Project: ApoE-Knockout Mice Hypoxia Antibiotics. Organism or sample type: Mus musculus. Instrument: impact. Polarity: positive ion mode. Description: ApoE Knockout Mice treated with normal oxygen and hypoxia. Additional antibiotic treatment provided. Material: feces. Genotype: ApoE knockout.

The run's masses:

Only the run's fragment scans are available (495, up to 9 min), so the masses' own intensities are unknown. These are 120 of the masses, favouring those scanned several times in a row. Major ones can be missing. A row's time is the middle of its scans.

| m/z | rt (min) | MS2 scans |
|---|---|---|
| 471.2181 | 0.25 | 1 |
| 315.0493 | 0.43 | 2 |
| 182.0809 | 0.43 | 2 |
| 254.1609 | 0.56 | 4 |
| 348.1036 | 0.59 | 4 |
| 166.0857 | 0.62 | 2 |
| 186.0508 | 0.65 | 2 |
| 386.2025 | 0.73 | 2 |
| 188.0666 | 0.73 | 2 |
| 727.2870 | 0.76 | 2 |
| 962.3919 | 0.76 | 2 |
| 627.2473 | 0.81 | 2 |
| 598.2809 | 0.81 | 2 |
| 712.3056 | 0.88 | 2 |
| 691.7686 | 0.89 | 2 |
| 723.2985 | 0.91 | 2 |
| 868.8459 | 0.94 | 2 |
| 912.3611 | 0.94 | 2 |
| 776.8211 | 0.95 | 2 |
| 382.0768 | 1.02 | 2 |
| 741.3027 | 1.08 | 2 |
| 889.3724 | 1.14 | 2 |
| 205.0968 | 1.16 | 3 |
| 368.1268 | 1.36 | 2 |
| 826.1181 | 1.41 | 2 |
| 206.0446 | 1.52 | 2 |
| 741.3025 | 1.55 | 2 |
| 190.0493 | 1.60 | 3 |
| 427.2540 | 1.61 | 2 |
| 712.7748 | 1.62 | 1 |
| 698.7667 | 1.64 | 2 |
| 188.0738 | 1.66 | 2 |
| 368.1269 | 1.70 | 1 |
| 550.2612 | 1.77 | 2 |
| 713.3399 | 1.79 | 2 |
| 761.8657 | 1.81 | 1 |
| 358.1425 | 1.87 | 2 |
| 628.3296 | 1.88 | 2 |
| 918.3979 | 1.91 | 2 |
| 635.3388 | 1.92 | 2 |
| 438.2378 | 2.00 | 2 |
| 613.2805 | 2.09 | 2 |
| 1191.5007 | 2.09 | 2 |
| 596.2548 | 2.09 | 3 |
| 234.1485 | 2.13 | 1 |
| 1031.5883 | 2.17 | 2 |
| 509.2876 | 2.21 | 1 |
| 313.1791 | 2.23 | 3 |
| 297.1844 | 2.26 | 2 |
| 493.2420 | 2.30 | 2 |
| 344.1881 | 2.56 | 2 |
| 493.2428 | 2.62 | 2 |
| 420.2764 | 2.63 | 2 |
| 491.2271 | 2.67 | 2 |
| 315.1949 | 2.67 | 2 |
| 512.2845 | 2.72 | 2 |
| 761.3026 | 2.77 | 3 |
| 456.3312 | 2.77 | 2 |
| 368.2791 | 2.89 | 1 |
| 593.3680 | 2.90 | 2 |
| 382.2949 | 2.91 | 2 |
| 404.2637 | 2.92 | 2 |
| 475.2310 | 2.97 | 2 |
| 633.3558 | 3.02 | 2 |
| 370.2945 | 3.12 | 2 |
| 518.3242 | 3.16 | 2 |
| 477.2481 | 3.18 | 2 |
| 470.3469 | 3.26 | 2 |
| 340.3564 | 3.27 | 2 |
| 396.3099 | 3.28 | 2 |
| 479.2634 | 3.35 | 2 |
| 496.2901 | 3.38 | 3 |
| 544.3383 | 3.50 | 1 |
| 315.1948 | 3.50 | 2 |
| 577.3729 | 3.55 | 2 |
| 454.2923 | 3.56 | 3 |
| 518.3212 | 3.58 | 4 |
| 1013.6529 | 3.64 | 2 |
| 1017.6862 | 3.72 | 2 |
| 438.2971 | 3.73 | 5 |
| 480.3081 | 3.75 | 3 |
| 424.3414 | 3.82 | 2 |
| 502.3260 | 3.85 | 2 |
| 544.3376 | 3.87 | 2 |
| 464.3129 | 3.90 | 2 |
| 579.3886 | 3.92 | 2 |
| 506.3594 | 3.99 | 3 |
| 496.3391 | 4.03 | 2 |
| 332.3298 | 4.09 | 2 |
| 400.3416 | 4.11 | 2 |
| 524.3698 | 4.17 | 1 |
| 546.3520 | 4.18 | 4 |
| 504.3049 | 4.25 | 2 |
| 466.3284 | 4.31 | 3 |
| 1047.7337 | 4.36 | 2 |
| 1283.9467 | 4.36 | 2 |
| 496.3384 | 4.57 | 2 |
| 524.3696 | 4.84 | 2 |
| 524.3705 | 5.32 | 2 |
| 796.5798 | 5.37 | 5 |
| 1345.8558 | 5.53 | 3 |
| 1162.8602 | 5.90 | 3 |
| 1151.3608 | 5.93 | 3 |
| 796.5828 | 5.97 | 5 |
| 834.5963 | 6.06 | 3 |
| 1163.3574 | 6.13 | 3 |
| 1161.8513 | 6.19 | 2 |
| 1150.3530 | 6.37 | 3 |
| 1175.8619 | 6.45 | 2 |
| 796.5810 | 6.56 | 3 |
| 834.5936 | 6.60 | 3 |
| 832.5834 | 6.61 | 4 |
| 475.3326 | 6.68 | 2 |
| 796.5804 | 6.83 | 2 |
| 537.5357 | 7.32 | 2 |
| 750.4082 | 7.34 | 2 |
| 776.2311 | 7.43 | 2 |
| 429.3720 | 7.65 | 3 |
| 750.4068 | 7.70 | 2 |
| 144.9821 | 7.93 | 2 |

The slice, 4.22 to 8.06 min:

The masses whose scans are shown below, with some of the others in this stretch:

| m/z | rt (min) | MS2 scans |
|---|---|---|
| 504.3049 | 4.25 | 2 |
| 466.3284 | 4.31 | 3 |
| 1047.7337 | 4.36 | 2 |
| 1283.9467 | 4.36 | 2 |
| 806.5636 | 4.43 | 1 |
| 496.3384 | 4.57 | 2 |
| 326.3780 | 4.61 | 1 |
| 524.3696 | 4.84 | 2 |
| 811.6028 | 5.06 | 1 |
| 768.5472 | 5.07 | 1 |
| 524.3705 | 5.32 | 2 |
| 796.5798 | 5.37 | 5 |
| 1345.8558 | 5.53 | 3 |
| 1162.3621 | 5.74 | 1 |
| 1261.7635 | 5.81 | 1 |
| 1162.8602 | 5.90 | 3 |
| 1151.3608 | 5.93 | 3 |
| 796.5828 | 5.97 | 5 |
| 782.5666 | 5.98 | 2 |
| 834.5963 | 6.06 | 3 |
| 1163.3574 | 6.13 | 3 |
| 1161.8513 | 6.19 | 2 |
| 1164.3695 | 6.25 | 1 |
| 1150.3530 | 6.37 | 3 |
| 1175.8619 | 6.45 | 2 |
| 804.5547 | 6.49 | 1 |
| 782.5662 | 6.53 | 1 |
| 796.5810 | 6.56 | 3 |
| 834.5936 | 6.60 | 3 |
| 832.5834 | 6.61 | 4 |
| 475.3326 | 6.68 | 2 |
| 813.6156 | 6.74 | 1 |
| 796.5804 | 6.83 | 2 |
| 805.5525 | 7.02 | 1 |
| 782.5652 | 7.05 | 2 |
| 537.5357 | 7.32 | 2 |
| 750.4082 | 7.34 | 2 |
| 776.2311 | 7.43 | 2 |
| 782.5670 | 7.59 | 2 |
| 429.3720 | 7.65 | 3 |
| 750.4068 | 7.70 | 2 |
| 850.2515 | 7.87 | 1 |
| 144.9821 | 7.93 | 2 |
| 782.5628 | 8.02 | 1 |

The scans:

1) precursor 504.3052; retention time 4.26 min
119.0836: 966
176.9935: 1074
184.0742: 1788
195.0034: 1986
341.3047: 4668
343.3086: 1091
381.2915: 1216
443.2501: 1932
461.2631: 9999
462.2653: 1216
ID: Probably LPE 18:0, C23H48NO7P, as [M+Na]+.
Fragment ions:
461.2631 C21H43NaO7P+
443.2501 C21H41NaO6P+
341.3047 C21H41O3+

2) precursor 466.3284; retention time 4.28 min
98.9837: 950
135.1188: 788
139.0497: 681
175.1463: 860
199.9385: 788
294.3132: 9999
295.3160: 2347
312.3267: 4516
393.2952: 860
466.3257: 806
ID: Probably LPE O-18:1, C23H48NO6P, as [M+H]+.
Fragment ions:
466.3257 C23H49NO6P+ (precursor)
312.3267 C20H42NO+
294.3132 C20H40N+
175.1463 C13H19+
98.9837 H4O4P+

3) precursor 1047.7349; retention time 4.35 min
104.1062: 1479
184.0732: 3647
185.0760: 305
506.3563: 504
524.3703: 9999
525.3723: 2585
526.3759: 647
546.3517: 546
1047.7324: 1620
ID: The ion is C52H109N2O14P2+. Some main peaks are unassigned, so the spectrum may be mixed.

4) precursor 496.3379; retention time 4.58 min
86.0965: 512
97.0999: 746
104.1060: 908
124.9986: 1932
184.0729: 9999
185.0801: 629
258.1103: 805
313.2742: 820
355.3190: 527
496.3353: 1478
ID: The ion is C24H51NO7P+. Class: Glycerophospholipids.
Fragment ions:
496.3353 C24H51NO7P+ (precursor)
355.3190 C22H43O3+
185.0801 C9H13O4+
184.0729 C5H15NO4P+
124.9986 C2H6O4P+
104.1060 C5H14NO+
97.0999 C7H13+
86.0965 C5H12N+

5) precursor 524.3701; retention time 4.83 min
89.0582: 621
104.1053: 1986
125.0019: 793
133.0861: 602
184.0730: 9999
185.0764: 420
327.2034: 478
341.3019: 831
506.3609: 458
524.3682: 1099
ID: Fragments are those of a lysophosphatidylcholine. Mass fits LPC 18:0, C26H54NO7P, as [M+H]+.
Fragment ions:
524.3682 C26H55NO7P+ (precursor)
506.3609 C26H53NO6P+
341.3019 C21H41O3+
184.0730 C5H15NO4P+

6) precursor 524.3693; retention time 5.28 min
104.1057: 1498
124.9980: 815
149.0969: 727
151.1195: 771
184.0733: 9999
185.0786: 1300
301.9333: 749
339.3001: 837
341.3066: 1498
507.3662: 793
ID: lysophosphatidylcholine; LPC 18:0; C26H54NO7P; [M+H]+.
Fragment ions:
341.3066 C24H39N+•
184.0733 C5H15NO4P+
104.1057 C5H14NO+

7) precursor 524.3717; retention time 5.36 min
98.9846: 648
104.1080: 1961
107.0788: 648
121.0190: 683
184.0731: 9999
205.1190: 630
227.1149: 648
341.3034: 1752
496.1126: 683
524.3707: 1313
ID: LPC 18:0, C26H54NO7P, [M+H]+; lysophosphatidylcholine by its class-specific fragments.
Fragment ions:
524.3707 C26H55NO7P+ (precursor)
341.3034 C21H41O3+
184.0731 C5H15NO4P+
98.9846 H4O4P+

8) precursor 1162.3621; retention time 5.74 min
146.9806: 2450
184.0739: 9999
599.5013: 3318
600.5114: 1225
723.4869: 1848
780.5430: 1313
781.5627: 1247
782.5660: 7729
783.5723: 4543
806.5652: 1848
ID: No confident match or formula.

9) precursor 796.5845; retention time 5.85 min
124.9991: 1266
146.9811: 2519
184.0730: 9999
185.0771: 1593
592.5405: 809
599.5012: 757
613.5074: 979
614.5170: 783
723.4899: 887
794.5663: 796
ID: C45H83NO8P+; most likely C45H82NO8P as [M+H]+. No structure assigned. Class: Glycerophospholipids.
Fragment ions:
723.4899 C41H72O8P+
599.5012 C39H67O4+
184.0730 C5H15NO4P+
124.9991 C2H6O4P+

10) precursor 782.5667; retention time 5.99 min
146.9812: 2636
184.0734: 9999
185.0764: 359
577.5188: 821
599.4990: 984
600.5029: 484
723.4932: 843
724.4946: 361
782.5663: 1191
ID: The ion is C42H82NNaO8P+. Class: Glycerophospholipids.
Fragment ions:
782.5663 C42H82NNaO8P+ (precursor)
723.4932 C39H73NaO8P+
577.5188 C37H69O4+
146.9812 C2H5NaO4P+

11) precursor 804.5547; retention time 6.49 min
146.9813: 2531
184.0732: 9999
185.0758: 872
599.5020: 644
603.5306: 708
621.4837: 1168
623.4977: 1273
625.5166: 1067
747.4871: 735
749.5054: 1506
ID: Probably PC 38:7, C46H78NO8P, as [M+H]+.
Fragment ions:
749.5054 C43H74O8P+
603.5306 C39H71O4+
599.5020 C39H67O4+
184.0732 C5H15NO4P+

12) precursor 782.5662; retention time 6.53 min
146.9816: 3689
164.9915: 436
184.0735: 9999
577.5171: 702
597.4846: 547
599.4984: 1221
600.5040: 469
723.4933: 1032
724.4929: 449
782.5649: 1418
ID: The ion is C42H82NNaO8P+. Class: Glycerophospholipids.
Fragment ions:
782.5649 C42H82NNaO8P+ (precursor)
723.4933 C39H73NaO8P+
164.9915 C2H7NaO5P+
146.9816 C2H5NaO4P+

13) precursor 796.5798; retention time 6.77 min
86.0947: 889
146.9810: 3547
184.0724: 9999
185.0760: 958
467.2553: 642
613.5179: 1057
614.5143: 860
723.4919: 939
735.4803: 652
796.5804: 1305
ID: Best ion formula, uncertain: C45H83NO8P+.
Fragment ions:
796.5804 C45H83NO8P+ (precursor)
723.4919 C41H72O8P+
614.5143 C39H68NO4+
613.5179 C40H69O4+
467.2553 C25H40O6P+
184.0724 C5H15NO4P+

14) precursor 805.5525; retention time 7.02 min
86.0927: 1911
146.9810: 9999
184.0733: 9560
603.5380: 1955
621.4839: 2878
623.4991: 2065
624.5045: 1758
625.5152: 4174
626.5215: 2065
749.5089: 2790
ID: Best ion formula, uncertain: C46H79NO8P+. What was isolated is the M+1 isotope of that ion.

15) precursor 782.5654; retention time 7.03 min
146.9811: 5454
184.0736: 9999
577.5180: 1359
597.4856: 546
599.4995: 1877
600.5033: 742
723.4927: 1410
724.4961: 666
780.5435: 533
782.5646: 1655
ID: The ion is C42H82NNaO8P+. Class: Glycerophospholipids.
Fragment ions:
782.5646 C42H82NNaO8P+ (precursor)
723.4927 C39H73NaO8P+
577.5180 C37H69O4+
146.9811 C2H5NaO4P+

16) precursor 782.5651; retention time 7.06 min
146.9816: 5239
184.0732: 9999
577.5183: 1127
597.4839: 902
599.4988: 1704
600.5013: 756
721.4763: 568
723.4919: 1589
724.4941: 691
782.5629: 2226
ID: The ion is C42H82NNaO8P+. Class: Glycerophospholipids.
Fragment ions:
782.5629 C42H82NNaO8P+ (precursor)
723.4919 C39H73NaO8P+
577.5183 C37H69O4+
146.9816 C2H5NaO4P+

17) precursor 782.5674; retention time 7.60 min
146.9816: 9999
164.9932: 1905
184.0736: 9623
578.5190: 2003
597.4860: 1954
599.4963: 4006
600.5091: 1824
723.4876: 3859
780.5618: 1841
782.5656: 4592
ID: The ion is C42H82NNaO8P+. Class: Glycerophospholipids.
Fragment ions:
723.4876 C39H73NaO8P+
146.9816 C2H5NaO4P+

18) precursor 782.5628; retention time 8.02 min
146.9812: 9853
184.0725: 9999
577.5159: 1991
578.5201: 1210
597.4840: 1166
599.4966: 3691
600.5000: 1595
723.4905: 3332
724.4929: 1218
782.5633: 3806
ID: The ion is C42H82NNaO8P+. Class: Glycerophospholipids.
Fragment ions:
782.5633 C42H82NNaO8P+ (precursor)
723.4905 C39H73NaO8P+
599.4966 C37H68NaO4+
146.9812 C2H5NaO4P+

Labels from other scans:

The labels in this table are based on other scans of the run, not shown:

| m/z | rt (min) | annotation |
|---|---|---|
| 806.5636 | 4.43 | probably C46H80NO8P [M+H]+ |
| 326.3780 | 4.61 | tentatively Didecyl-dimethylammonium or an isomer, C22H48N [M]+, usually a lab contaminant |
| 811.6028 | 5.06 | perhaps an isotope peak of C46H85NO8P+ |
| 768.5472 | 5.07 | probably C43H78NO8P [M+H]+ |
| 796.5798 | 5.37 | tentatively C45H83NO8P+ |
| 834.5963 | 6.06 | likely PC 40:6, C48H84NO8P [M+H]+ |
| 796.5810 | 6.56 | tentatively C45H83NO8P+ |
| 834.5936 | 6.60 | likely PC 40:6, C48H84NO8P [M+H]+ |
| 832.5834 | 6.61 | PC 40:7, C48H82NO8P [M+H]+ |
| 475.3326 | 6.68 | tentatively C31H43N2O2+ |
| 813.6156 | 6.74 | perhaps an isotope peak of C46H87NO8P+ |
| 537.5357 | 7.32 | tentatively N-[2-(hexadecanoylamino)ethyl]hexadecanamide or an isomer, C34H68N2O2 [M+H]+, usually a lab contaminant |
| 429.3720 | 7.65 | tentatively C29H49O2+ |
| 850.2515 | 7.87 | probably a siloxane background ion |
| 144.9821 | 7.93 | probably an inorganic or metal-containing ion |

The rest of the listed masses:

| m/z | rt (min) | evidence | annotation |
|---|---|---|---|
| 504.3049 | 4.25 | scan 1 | likely LPE 18:0, C23H48NO7P [M+Na]+ |
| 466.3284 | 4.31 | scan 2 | likely LPE O-18:1, C23H48NO6P [M+H]+ |
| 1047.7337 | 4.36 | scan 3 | probably C52H109N2O14P2+ (the spectrum may be mixed) |
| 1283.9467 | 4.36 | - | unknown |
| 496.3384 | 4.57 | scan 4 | C24H51NO7P+ |
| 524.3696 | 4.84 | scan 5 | LPC 18:0, C26H54NO7P [M+H]+ |
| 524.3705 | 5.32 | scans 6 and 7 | LPC 18:0, C26H54NO7P [M+H]+ |
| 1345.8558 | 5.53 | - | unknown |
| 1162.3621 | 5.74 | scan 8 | unknown |
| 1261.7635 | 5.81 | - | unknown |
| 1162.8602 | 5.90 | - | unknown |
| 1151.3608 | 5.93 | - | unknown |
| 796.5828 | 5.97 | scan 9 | probably C45H82NO8P [M+H]+ |
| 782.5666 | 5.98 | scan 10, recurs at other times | C42H82NNaO8P+ (perhaps background, or a peak's tail) |
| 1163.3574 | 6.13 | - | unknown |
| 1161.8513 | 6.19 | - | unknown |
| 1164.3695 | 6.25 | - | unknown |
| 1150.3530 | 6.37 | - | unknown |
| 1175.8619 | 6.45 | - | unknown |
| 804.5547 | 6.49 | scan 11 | likely PC 38:7, C46H78NO8P [M+H]+ |
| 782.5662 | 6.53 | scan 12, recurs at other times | C42H82NNaO8P+ (perhaps background, or a peak's tail) |
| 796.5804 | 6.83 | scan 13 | tentatively C45H83NO8P+ |
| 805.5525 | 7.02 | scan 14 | perhaps an isotope peak of C46H79NO8P+ |
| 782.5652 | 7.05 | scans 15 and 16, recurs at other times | C42H82NNaO8P+ (perhaps background, or a peak's tail) |
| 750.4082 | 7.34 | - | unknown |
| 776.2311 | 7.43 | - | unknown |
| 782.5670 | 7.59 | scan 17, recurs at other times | C42H82NNaO8P+ (perhaps background, or a peak's tail) |
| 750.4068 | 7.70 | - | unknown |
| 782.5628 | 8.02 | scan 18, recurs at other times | C42H82NNaO8P+ (perhaps background, or a peak's tail) |